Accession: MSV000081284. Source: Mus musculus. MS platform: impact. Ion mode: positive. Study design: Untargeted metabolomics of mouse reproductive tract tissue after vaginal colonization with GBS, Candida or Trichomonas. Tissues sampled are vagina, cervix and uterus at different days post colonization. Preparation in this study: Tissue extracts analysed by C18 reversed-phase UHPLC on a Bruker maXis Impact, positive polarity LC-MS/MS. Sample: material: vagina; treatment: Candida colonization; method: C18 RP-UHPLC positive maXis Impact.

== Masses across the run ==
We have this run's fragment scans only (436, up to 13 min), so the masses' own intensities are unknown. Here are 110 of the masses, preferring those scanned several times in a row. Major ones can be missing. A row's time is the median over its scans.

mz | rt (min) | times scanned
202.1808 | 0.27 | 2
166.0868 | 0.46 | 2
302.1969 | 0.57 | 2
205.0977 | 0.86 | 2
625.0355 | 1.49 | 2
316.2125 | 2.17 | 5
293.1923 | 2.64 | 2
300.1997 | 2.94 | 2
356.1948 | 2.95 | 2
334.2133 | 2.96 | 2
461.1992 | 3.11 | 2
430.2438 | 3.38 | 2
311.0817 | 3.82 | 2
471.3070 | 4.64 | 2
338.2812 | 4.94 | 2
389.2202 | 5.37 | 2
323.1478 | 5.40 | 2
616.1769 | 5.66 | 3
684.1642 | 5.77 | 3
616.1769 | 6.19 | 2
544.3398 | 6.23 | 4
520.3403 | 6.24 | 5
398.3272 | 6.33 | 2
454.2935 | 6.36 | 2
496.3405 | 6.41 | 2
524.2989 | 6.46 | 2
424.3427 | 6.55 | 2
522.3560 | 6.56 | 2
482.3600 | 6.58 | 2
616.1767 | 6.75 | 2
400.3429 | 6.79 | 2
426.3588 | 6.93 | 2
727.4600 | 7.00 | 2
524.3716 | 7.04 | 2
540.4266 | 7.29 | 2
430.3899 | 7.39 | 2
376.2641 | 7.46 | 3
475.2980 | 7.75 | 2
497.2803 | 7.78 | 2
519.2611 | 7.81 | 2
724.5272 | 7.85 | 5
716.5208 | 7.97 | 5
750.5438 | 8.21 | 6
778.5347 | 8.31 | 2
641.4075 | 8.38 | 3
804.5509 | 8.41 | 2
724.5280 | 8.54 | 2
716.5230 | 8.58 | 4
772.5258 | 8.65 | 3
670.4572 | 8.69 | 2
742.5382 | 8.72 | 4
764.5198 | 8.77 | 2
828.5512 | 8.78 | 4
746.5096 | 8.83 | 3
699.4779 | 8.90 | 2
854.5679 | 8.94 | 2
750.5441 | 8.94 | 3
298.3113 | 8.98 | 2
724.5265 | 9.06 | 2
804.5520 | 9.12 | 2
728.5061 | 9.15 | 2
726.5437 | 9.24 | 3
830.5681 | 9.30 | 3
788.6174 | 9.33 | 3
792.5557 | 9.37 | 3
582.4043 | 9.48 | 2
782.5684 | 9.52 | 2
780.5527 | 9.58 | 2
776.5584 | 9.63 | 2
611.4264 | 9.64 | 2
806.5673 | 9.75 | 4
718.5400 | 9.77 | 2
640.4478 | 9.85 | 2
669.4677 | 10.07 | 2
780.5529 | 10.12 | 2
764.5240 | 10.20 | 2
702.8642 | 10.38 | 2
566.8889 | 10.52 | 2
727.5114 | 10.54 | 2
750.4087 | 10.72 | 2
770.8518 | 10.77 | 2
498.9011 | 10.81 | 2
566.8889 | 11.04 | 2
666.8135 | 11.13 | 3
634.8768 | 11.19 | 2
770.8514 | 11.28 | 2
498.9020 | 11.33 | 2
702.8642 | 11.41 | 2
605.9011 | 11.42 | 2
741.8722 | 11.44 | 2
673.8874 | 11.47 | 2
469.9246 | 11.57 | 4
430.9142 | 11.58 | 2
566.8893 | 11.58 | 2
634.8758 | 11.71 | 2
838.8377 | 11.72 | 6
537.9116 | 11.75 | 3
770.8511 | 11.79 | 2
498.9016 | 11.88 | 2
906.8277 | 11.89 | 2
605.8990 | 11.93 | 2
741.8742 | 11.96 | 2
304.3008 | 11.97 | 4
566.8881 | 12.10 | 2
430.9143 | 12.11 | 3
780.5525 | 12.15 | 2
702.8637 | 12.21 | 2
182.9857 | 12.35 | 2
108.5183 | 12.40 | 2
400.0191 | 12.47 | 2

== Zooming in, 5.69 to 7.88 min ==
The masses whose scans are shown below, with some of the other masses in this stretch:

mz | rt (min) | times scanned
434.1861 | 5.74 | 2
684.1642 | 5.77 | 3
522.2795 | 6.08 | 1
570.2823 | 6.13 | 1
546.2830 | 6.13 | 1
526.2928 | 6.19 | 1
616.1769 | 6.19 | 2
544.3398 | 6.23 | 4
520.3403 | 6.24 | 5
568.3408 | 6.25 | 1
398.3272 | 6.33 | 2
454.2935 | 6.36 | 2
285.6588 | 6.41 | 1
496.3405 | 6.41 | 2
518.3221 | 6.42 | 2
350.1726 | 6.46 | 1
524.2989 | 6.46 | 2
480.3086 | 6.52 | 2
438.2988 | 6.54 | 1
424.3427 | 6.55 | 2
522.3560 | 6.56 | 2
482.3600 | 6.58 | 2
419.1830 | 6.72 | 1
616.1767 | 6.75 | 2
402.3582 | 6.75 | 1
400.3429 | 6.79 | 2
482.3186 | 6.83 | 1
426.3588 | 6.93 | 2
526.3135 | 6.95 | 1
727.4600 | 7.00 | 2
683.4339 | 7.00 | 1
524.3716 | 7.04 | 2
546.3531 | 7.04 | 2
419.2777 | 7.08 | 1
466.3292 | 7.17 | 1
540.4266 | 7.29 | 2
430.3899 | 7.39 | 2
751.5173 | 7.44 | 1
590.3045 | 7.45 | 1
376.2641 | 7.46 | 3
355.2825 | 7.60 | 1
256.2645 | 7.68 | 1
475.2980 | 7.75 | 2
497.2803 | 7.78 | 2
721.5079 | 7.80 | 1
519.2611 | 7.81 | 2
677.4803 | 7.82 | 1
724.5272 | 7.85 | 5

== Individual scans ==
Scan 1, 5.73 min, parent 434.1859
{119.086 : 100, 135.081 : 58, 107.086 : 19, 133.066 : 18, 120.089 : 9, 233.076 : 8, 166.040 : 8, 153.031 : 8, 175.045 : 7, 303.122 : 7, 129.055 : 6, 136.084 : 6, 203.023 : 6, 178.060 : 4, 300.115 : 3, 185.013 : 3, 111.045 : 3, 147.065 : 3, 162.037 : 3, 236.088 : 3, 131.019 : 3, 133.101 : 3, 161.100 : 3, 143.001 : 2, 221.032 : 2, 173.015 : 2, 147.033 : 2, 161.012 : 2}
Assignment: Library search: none. Formula: undetermined. Fragments with one fitting formula: 119.086 C9H11+, 107.086 C8H11+.

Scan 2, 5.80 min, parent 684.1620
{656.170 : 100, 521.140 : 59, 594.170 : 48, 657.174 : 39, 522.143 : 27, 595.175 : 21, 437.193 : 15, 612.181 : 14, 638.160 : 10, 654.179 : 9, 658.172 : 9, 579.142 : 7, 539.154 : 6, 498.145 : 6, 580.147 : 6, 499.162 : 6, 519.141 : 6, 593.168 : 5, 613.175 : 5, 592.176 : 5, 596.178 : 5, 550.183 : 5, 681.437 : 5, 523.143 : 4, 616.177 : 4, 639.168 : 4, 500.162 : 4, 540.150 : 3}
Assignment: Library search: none. Formula: undetermined. Precursor loses CO to 656.170, CH2O2 to 638.160.

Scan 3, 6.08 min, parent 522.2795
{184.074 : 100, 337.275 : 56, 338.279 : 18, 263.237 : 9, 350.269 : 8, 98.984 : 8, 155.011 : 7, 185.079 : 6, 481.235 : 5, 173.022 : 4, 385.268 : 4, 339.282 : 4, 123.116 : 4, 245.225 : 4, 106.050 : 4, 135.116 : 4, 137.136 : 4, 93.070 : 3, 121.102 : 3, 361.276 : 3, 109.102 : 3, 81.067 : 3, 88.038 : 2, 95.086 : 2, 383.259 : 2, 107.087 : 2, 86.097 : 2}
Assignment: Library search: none. Formula candidates: C24H41N3NaO8+ 0.12.

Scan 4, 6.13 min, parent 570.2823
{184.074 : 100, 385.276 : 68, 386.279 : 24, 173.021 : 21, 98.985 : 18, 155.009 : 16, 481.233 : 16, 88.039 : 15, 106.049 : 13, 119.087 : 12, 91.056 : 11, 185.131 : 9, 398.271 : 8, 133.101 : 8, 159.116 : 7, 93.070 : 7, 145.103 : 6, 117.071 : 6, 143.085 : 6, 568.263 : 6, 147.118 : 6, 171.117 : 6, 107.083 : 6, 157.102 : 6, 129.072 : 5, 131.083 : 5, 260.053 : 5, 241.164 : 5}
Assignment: Probably LPS 22:6, C28H44NO9P, as [M+H]+. Estimated probability 0.82.
Peak formulas, by exact mass: m/z 88.039 C3H6NO2+ | m/z 93.070 C7H9+ | m/z 98.985 H4O4P+ | m/z 117.071 C9H9+ | m/z 119.087 C9H11+ | m/z 133.101 C10H13+ | m/z 145.103 C11H13+ | m/z 147.118 C11H15+ | m/z 157.102 C12H13+ | m/z 171.117 C13H15+ | m/z 184.074 C5H15NO4P+ | m/z 385.276 C25H37O3+ (loss of C3H8NO6P) | m/z 398.271 C25H36NO3+ (loss of C3H9O6P)

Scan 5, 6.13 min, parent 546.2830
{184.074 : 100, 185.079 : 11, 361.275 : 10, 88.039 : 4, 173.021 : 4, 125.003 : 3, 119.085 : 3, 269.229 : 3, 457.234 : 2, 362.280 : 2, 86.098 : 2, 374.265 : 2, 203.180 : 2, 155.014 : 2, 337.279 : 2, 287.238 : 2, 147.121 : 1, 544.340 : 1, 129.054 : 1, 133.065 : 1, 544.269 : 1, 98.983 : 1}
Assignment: Probably LPS 20:4, C26H44NO9P, as [M+H]+. Estimated probability 0.88.
Peak formulas, by exact mass: m/z 88.039 C3H6NO2+ | m/z 184.074 C5H15NO4P+ | m/z 361.275 C23H37O3+ (loss of C3H8NO6P)

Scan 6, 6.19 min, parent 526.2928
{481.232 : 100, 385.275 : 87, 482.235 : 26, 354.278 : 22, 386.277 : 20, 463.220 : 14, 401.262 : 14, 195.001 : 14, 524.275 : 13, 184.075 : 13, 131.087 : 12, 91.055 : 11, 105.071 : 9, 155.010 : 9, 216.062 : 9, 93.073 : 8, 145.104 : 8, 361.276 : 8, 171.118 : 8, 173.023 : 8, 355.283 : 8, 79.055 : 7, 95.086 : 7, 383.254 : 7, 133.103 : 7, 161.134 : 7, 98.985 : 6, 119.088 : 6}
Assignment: Tentative composition C27H45NO7P+.

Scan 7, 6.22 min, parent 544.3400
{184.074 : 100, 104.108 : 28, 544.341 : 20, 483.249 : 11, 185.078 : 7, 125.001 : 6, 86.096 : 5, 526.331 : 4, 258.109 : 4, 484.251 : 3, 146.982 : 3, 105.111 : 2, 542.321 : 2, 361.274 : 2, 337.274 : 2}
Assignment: Probably LPC 20:4, C28H50NO7P, as [M+H]+. Estimated probability 0.73.
Peak formulas, by exact mass: m/z 86.096 C5H12N+ | m/z 104.108 C5H14NO+ | m/z 125.001 C2H6O4P+ | m/z 184.074 C5H15NO4P+ | m/z 526.331 C28H49NO6P+ (loss of H2O) | m/z 544.341 C28H51NO7P+ (precursor)

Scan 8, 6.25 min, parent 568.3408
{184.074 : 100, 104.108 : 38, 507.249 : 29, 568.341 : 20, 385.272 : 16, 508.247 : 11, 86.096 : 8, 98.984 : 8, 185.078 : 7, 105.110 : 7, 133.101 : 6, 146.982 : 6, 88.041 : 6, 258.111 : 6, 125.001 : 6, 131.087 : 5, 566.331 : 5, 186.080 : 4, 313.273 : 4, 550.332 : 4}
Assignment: Probably LPC 22:6, C30H50NO7P, as [M+H]+. Estimated probability 0.84.
Peak formulas, by exact mass: m/z 86.096 C5H12N+ | m/z 98.984 H4O4P+ | m/z 104.108 C5H14NO+ | m/z 125.001 C2H6O4P+ | m/z 131.087 C10H11+ | m/z 133.101 C10H13+ | m/z 184.074 C5H15NO4P+ | m/z 258.111 C8H21NO6P+ | m/z 385.272 C18H42O6P+ (loss of C12H9NO) | m/z 550.332 C30H49NO6P+ (loss of H2O) | m/z 568.341 C30H51NO7P+ (precursor)

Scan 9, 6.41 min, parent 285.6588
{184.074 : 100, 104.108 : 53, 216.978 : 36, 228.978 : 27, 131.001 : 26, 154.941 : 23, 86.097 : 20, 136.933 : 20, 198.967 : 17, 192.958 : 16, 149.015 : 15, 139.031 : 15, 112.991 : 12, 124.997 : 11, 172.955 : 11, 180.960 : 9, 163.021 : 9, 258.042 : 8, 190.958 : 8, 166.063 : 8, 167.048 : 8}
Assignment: Reads as inorganic or metal-containing ion. This scan alone may not settle the call. Estimated probability 0.78.

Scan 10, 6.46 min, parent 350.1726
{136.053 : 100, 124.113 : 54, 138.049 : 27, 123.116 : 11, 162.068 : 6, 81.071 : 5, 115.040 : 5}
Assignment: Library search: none. Formula: undetermined. Fragments with one fitting formula: 124.113 C8H14N+, 115.040 C5H7O3+, 81.071 C6H9+.

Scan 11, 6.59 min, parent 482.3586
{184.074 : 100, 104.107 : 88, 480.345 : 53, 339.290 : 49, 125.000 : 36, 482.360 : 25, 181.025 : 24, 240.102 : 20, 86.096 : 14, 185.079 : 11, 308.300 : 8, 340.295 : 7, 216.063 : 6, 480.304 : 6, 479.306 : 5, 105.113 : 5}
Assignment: Probably LPC O-16:0, C24H52NO6P, as [M+H]+. Estimated probability 0.75.
Peak formulas, by exact mass: m/z 104.107 C5H14NO+ | m/z 125.000 C2H6O4P+ | m/z 184.074 C5H15NO4P+ | m/z 339.290 C21H39O3+ | m/z 482.360 C24H53NO6P+ (precursor)

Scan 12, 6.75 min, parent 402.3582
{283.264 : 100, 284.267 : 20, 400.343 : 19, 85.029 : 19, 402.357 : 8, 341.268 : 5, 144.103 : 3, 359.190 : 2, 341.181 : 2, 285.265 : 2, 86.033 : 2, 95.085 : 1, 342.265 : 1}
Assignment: Tentatively 2-hexadecanoyloxyethyl-bis(2-hydroxyethyl)-methylazanium, CCCCCCCCCCCCCCCC(=O)OCC[N+](C)(CCO)CCO or a related isomer (C23H48NO4, [M]+). This scan alone may not settle the call. Estimated probability 0.64.
Peak formulas, by exact mass: m/z 85.029 C4H5O2+ | m/z 283.264 C18H35O2+ (loss of C5H13NO2) | m/z 402.357 C23H48NO4+ (precursor)

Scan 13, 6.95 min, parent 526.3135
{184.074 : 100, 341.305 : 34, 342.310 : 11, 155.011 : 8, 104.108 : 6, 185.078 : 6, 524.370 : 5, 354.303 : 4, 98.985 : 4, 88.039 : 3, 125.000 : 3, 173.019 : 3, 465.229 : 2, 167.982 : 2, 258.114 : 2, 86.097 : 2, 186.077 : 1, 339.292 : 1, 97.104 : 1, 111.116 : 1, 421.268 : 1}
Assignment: A weak lead: LPS 18:0, C24H48NO9P, [M+H]+. Estimated probability 0.57.
Peak formulas, by exact mass: m/z 104.108 C5H14NO+ | m/z 155.011 C3H8O5P+ | m/z 184.074 C5H15NO4P+

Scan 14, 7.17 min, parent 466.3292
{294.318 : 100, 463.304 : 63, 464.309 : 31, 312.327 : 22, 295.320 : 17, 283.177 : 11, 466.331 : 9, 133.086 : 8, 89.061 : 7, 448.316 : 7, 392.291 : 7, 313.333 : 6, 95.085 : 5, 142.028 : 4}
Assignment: Composition C23H49NO6P+; not identified further. This scan alone may not settle the call.

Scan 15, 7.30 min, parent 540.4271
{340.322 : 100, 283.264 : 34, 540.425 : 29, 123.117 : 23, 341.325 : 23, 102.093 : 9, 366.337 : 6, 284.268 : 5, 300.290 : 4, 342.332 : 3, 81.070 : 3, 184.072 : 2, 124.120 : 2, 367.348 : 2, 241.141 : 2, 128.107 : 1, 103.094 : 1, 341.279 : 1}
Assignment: C31H58NO6+; most likely C31H57NO6 as [M+H]+. No structure assigned. Estimated probability 0.81.
Ranked candidates for C31H57NO6 [M+H]+: CCCCCCCCCCCCCCCC(=O)OCCN1C(C)(C)CC(OC(=O)CCC(=O)O)CC1(C)C (in silico): 23% | other: 77%
Peak formulas, by exact mass: m/z 102.093 C5H12NO+ | m/z 123.117 C9H15+ | m/z 283.264 C18H35O2+ | m/z 300.290 C18H38NO2+ | m/z 340.322 C21H42NO2+ | m/z 366.337 C23H44NO2+ (loss of C8H14O4) | m/z 540.425 C31H58NO6+ (precursor)

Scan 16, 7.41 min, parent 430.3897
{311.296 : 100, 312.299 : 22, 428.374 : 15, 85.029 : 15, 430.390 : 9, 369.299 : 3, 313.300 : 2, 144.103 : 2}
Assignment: Tentative composition C25H52NO4+. Estimated probability 0.69.
Ranked candidates for C25H52NO4 [M]+: bis(2-hydroxyethyl)-methyl-(2-octadecanoyloxyethyl)azanium, CCCCCCCCCCCCCCCCCC(=O)OCC[N+](C)(CCO)CCO: 21% | other: 79%
Peak formulas, by exact mass: m/z 85.029 C4H5O2+ | m/z 311.296 C20H39O2+ (loss of C5H13NO2) | m/z 430.390 C25H52NO4+ (precursor)

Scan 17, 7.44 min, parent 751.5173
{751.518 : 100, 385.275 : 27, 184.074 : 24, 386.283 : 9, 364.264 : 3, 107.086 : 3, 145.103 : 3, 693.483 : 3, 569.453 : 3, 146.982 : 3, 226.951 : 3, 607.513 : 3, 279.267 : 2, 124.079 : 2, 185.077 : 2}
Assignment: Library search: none. Formula: undetermined. Fragments with one fitting formula: 145.103 C11H13+, 107.086 C8H11+.

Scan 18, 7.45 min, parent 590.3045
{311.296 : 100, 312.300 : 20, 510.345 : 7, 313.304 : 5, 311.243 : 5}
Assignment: Tentative composition C25H52NO10S2+. Estimated probability 0.67.
Ranked candidates for C25H52NO10S2 [M]+: CCCCCCCCCCCCCCCCCC(=O)OCC[N+](C)(CCOS(=O)(=O)O)CCOS(=O)(=O)O (in silico): 16% | other: 84%
Peak formulas, by exact mass: m/z 311.243 C19H35OS+ | m/z 311.296 C20H39O2+

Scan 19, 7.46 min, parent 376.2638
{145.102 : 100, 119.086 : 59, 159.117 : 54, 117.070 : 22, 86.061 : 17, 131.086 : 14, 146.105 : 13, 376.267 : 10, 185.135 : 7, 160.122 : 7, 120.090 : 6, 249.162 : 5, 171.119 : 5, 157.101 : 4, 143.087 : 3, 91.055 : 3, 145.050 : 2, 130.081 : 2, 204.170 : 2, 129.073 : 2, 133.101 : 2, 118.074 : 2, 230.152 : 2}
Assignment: C26H34NO+; most likely C26H33NO as [M+H]+. No structure assigned. Estimated probability 0.88.
Peak formulas, by exact mass: m/z 86.061 C4H8NO+ | m/z 117.070 C9H9+ | m/z 119.086 C9H11+ | m/z 131.086 C10H11+ | m/z 145.102 C11H13+ | m/z 157.101 C12H13+ | m/z 159.117 C12H15+ | m/z 376.267 C26H34NO+ (precursor)

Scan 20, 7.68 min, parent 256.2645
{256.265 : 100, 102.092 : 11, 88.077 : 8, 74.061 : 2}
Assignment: C16H34NO+; most likely C16H33NO as [M+H]+. No structure assigned. Estimated probability 0.77.
Ranked candidates for C16H33NO [M+H]+: Palmitamide, CCCCCCCCCCCCCCCC(N)=O: 32% | N-tetradecylacetamide, CCCCCCCCCCCCCCNC(C)=O: 11% | N-methylpentadecanamide, CCCCCCCCCCCCCCC(=O)NC: 4% | other: 53%
Peak formulas, by exact mass: m/z 74.061 C3H8NO+ (loss of C13H26) | m/z 88.077 C4H10NO+ (loss of C12H24) | m/z 102.092 C5H12NO+ (loss of C11H22) | m/z 256.265 C16H34NO+ (precursor)

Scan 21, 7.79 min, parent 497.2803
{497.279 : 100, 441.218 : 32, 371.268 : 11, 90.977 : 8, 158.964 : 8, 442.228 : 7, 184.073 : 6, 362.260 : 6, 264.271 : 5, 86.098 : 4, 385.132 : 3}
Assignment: Tentatively Cc1c(C)c(S(=O)(=O)NC(N)=NCCCC(N)C(=O)OC(C)(C)C)c(C)c2c1OC(C)(C)CC2 (C24H40N4O5S, [M+H]+). This scan alone may not settle the call. Estimated probability 0.53.
Ranked candidates for C24H40N4O5S [M+H]+: Cc1c(C)c(S(=O)(=O)NC(N)=NCCCC(N)C(=O)OC(C)(C)C)c(C)c2c1OC(C)(C)CC2: 53% | other: 47%
Peak formulas, by exact mass: m/z 158.964 C4HNO4S+• | m/z 264.271 C18H34N+ | m/z 371.268 C18H35N4O4+ (loss of C6H6OS) | m/z 441.218 C20H33N4O5S+ (loss of C4H8) | m/z 442.228 C20H34N4O5S+• | m/z 497.279 C24H41N4O5S+ (precursor)

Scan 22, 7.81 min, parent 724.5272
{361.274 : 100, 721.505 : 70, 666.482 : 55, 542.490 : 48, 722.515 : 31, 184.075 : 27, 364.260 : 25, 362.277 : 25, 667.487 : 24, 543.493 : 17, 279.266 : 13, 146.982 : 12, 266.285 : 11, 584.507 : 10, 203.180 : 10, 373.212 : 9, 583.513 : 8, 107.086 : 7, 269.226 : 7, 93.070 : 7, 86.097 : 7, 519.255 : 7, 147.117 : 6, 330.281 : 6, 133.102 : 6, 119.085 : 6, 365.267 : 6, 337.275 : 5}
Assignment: Composition C41H75NO7P+; not identified further.

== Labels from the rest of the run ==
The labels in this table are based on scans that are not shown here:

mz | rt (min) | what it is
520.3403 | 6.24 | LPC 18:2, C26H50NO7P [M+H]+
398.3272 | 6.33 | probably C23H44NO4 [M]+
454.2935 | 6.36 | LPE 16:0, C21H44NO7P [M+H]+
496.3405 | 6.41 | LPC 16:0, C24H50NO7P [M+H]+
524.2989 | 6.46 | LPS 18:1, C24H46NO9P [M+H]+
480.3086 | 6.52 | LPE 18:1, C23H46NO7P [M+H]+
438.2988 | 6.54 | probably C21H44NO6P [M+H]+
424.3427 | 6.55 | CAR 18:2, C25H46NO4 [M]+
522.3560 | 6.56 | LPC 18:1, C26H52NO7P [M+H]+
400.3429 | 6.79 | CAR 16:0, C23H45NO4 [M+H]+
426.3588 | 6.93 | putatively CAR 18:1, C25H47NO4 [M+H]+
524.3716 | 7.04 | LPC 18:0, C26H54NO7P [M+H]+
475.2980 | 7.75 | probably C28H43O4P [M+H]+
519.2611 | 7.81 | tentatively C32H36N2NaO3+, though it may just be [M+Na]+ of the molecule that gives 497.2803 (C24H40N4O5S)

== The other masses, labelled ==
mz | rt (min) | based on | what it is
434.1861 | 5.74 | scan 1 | unknown
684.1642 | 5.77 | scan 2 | unknown
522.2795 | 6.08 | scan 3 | unknown
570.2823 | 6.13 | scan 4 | likely LPS 22:6, C28H44NO9P [M+H]+
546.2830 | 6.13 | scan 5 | likely LPS 20:4, C26H44NO9P [M+H]+
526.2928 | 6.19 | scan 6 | tentatively C27H45NO7P+
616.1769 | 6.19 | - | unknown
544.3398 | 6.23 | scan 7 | likely LPC 20:4, C28H50NO7P [M+H]+
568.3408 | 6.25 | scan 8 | likely LPC 22:6, C30H50NO7P [M+H]+
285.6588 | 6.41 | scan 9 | probably an inorganic or metal-containing ion
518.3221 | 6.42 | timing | probably [M+Na]+ of the molecule that gives 496.3405 (LPC 16:0)
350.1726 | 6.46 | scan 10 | unknown
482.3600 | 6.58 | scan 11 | likely LPC O-16:0, C24H52NO6P [M+H]+
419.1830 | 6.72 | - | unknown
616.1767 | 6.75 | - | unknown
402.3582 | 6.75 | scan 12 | tentatively 2-hexadecanoyloxyethyl-bis(2-hydroxyethyl)-methylazanium or an isomer, C23H48NO4 [M]+, usually a lab contaminant
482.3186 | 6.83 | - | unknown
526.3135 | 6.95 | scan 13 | tentatively LPS 18:0, C24H48NO9P [M+H]+
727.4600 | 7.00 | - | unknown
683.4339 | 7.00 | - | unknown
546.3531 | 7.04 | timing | probably [M+Na]+ of the molecule that gives 524.3716 (LPC 18:0)
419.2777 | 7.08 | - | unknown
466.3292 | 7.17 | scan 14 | probably C23H49NO6P+
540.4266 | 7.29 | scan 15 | probably C31H57NO6 [M+H]+
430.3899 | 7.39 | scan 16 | tentatively C25H52NO4+
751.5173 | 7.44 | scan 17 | unknown
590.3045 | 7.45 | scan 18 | tentatively C25H52NO10S2+
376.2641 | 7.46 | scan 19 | probably C26H33NO [M+H]+
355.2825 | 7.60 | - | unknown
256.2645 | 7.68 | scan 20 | probably C16H33NO [M+H]+
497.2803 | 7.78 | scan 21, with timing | tentatively Cc1c(C)c(S(=O)(=O)NC(N)=NCCCC(N)C(=O)OC(C)(C)C)c(C)c2c1OC(C)(C)CC2, C24H40N4O5S [M+H]+, though it may just be [M+Na]+ of the molecule that gives 475.2980 (C28H43O4P)
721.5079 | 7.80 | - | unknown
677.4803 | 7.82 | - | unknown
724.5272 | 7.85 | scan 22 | probably C41H75NO7P+

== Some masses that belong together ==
- At 6.41 min, 2 masses probably come from one molecule, LPC 16:0 (C24H50NO7P): 496.3405 [M+H]+ and 518.3221 [M+Na]+.
- At 7.04 min, 2 masses probably come from one molecule, LPC 18:0 (C26H54NO7P): 524.3716 [M+H]+ and 546.3531 [M+Na]+.